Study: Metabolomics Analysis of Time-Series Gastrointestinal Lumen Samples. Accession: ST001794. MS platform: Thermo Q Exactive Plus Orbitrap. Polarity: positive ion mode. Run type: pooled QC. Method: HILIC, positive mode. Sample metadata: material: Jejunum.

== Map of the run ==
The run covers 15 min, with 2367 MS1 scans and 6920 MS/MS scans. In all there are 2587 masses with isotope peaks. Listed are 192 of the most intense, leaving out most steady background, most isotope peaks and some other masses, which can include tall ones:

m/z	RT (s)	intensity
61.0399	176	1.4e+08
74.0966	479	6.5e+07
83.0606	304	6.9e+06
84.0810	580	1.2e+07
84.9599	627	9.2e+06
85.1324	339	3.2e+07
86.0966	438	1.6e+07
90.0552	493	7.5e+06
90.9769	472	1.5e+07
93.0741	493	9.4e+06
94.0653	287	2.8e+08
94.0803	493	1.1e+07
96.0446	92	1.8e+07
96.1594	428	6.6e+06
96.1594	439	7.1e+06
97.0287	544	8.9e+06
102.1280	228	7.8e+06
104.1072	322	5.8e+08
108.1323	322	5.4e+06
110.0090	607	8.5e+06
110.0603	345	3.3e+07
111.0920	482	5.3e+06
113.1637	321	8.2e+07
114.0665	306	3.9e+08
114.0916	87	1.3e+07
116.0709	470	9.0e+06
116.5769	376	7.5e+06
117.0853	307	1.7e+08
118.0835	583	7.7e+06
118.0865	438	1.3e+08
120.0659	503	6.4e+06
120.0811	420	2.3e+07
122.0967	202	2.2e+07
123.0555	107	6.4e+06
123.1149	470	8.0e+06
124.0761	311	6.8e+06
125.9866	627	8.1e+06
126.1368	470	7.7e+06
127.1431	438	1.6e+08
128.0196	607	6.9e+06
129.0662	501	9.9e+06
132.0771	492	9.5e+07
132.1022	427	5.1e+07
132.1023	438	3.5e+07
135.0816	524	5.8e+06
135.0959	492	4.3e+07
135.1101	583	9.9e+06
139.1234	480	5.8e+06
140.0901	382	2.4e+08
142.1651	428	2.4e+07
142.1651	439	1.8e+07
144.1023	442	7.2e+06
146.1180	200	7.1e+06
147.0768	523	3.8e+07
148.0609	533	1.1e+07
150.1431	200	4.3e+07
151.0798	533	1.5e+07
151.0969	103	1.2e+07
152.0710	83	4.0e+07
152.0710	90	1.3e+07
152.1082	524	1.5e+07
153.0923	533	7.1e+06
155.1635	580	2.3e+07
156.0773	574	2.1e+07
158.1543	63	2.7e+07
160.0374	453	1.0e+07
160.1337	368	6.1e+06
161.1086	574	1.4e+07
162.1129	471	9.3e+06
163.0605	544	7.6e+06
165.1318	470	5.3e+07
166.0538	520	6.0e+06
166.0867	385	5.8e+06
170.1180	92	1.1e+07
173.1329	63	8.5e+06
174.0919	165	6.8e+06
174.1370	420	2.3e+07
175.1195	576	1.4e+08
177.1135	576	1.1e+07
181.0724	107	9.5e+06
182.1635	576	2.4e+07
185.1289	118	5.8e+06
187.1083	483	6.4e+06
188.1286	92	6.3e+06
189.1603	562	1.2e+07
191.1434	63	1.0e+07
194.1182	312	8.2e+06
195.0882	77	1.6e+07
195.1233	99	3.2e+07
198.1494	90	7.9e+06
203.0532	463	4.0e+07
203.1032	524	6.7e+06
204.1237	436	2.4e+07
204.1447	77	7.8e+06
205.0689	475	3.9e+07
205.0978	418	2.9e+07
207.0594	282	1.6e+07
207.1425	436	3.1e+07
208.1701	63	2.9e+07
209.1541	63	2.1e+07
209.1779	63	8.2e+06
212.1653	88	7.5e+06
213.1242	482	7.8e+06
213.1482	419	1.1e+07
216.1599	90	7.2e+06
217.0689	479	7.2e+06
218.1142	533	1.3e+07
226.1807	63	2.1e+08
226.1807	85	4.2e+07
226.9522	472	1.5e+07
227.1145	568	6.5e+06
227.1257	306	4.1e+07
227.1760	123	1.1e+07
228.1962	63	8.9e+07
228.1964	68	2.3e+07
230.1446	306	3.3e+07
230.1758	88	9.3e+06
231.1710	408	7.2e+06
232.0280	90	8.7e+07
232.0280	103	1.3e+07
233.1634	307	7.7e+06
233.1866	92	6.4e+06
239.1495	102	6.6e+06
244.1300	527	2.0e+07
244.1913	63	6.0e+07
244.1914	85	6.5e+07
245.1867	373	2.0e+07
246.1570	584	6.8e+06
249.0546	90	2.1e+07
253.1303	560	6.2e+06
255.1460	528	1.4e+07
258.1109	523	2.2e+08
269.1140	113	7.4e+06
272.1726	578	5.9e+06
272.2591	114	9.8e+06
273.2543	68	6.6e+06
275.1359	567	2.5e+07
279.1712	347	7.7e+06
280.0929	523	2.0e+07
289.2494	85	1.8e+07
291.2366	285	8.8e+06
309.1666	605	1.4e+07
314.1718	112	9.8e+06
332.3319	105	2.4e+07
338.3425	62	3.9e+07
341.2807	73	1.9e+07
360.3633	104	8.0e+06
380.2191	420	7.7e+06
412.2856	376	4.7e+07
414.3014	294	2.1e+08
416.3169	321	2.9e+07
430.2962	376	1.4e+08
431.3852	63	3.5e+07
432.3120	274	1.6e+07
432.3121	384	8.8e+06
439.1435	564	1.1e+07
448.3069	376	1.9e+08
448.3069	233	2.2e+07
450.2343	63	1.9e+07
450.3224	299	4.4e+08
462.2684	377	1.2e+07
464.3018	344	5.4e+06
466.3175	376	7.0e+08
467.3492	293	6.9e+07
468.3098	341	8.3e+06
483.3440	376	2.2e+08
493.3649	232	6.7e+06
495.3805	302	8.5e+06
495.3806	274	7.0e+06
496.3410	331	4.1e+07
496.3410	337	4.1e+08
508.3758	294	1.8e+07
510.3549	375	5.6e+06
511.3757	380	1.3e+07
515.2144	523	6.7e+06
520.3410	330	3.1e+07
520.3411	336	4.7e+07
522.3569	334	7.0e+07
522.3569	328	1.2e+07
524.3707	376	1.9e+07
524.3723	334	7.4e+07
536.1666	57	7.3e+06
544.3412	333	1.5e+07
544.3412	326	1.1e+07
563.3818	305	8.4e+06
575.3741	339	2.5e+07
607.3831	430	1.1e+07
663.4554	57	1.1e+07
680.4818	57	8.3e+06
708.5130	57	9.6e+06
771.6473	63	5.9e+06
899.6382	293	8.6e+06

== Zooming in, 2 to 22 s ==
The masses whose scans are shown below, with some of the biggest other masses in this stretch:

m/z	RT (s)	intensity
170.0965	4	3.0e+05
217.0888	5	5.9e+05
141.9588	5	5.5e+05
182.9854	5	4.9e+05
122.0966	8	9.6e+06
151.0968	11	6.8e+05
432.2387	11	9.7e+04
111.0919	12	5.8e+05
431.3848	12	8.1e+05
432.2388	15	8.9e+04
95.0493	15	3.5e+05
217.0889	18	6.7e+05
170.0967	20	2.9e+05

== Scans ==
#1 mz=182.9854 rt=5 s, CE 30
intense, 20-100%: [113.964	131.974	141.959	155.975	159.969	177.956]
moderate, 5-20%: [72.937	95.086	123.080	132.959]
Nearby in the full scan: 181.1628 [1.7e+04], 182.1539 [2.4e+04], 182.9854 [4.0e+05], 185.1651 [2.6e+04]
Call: Reads as inorganic or metal-containing ion. (p = 0.80)

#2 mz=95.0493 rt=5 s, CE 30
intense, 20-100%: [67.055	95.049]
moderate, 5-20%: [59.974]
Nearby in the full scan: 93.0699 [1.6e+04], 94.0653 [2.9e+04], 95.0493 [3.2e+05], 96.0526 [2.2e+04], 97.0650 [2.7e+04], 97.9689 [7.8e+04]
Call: Tentatively Phenol, Oc1ccccc1 (C6H6O, [M+H]+). A better scan would help confirm this. (p = 0.64).
Peaks: 67.055 C5H7+ (loss of CO); 95.049 precursor
Possible structures for C6H6O [M+H]+ (probability): Phenol, Oc1ccccc1 (64%); bicyclo[2.2.0]hex-5-en-2-one, O=C1CC2C=CC12 (3%); none of these (33%)

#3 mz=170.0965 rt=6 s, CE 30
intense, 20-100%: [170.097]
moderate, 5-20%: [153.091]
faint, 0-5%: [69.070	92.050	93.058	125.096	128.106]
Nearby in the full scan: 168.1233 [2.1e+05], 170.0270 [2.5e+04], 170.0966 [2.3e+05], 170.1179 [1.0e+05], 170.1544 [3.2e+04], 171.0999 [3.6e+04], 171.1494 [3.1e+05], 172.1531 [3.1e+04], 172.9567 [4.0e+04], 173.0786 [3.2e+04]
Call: The ion is C12H12N+.

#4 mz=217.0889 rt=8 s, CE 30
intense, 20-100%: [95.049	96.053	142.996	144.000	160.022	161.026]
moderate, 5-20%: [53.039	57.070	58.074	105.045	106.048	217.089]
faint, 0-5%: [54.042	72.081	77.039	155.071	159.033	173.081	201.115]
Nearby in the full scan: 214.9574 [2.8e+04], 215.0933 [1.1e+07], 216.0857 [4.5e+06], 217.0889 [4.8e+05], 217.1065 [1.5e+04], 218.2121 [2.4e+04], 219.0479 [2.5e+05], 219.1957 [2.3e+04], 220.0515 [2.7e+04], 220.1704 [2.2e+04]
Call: Reads as magnesium adduct ion (MgC4H16N3O4Na+). (p = 0.55)

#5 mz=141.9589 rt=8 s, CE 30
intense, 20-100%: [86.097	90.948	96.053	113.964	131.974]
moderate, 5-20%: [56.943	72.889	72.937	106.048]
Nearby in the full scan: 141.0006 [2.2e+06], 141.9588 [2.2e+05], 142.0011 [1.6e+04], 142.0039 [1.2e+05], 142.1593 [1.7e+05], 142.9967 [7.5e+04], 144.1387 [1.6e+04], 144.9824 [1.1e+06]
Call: Reads as inorganic or metal-containing ion. (p = 0.80) The spectrum may be mixed.

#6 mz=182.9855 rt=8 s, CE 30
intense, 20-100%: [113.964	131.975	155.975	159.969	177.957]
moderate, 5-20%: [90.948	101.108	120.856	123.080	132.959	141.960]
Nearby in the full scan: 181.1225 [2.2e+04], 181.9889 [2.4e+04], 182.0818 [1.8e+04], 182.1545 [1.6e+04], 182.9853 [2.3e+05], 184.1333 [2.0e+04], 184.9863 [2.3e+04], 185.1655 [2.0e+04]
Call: Reads as inorganic or metal-containing ion. (p = 0.80)

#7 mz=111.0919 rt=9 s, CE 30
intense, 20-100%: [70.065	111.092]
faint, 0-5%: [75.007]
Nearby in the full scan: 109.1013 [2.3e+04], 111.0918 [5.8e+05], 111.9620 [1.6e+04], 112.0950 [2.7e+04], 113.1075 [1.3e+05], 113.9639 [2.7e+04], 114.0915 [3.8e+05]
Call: The ion is C6H11N2+. A better scan would help confirm this. (p = 0.98).
Peaks: 70.065 C4H8N+ (loss of C2H3N); 111.092 precursor

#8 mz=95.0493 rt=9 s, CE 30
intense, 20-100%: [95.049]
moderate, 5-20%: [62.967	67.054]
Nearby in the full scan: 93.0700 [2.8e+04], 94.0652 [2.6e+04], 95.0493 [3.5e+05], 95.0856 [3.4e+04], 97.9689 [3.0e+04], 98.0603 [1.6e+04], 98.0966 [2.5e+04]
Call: The ion is C6H7O+. A better scan would help confirm this. (p = 0.91).
Peaks: 67.054 C5H7+ (loss of CO); 95.049 precursor

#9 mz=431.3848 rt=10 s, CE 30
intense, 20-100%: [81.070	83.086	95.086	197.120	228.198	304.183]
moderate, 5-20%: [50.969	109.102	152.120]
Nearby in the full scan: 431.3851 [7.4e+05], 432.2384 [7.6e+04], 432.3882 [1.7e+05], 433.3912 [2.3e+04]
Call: By mass alone: 109.102 C8H13+, 95.086 C7H11+, 83.086 C6H11+, 81.070 C6H9+.

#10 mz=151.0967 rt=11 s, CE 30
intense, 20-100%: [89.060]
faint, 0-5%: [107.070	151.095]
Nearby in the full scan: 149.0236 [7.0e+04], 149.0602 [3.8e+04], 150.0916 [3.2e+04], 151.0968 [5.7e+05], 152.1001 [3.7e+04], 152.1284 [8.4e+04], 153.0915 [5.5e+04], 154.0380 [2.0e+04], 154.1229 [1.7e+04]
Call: C6H15O4+; most likely C6H14O4 as [M+H]+. No structure assigned. (p = 0.77).
Peaks: 89.060 C4H9O2+ (loss of C2H6O2); 151.095 precursor
Possible structures for C6H14O4 [M+H]+ (probability): Triethylene glycol, OCCOCCOCCO (41%); none of these (59%)

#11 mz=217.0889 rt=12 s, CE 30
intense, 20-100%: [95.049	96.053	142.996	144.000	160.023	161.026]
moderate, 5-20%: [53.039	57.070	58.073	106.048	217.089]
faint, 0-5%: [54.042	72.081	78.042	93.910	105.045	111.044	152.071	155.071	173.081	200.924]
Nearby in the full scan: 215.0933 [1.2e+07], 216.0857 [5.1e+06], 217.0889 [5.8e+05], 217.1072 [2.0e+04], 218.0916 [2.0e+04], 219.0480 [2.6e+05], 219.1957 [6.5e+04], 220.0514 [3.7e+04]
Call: Reads as magnesium adduct ion (MgC4H16N3O4Na+). (p = 0.55)

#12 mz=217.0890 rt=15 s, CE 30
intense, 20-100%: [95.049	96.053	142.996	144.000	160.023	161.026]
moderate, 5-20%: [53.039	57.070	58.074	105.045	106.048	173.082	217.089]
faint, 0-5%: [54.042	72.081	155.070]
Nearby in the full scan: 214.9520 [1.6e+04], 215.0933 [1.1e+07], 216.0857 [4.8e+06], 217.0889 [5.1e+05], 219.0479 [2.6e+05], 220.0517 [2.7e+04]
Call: Reads as magnesium adduct ion (MgC4H16N3O4Na+). (p = 0.55)

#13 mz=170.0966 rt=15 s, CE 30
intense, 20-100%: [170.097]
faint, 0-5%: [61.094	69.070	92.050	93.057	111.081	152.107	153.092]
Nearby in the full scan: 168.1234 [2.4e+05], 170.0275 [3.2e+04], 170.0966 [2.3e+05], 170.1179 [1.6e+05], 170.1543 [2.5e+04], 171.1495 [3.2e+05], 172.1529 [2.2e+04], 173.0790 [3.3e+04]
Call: The ion is C12H12N+.

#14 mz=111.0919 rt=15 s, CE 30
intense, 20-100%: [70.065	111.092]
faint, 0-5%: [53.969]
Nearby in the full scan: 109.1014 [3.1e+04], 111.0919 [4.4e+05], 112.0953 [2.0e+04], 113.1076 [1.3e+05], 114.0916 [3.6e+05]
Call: The ion is C6H11N2+. A better scan would help confirm this. (p = 0.96).
Peaks: 70.065 C4H8N+ (loss of C2H3N); 111.092 precursor

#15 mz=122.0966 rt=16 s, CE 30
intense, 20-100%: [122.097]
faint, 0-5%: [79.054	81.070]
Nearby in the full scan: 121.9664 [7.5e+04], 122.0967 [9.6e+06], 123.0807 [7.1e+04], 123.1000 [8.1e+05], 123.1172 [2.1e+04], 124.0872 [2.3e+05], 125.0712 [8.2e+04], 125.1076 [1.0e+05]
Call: The ion is C8H12N+. A better scan would help confirm this. (p = 0.98).
Peaks: 79.054 C6H7+ (loss of C2H5N); 81.070 C6H9+ (loss of C2H3N); 122.097 precursor

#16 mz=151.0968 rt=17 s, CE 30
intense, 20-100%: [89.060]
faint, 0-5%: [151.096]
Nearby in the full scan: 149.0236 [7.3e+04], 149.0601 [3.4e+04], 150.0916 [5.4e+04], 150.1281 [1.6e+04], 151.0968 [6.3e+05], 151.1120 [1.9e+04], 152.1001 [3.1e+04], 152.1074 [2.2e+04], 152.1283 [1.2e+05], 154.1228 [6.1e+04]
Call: C6H15O4+; most likely C6H14O4 as [M+H]+. No structure assigned. A better scan would help confirm this. (p = 0.71).
Peaks: 89.060 C4H9O2+ (loss of C2H6O2); 151.096 precursor
Possible structures for C6H14O4 [M+H]+ (probability): Triethylene glycol, OCCOCCOCCO (37%); none of these (63%)

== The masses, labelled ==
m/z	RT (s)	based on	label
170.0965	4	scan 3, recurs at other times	probably C12H12N+ (perhaps background, or a peak's tail)
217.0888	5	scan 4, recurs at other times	probably a magnesium adduct ion (perhaps background, or a peak's tail)
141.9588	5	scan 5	probably an inorganic or metal-containing ion
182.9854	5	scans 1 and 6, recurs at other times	probably an inorganic or metal-containing ion (perhaps background, or a peak's tail)
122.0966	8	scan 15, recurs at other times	probably C8H12N+ (perhaps background, or a peak's tail)
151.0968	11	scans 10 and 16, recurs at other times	probably C6H14O4 [M+H]+ (perhaps background, or a peak's tail)
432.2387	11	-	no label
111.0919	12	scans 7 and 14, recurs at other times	probably C6H11N2+ (perhaps background, or a peak's tail)
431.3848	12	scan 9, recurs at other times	no label (perhaps background, or a peak's tail)
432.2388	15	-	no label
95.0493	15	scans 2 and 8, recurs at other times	tentatively Phenol, C6H6O [M+H]+ (perhaps background, or a peak's tail)
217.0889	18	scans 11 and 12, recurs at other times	probably a magnesium adduct ion (perhaps background, or a peak's tail)
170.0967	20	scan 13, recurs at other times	probably C12H12N+ (perhaps background, or a peak's tail)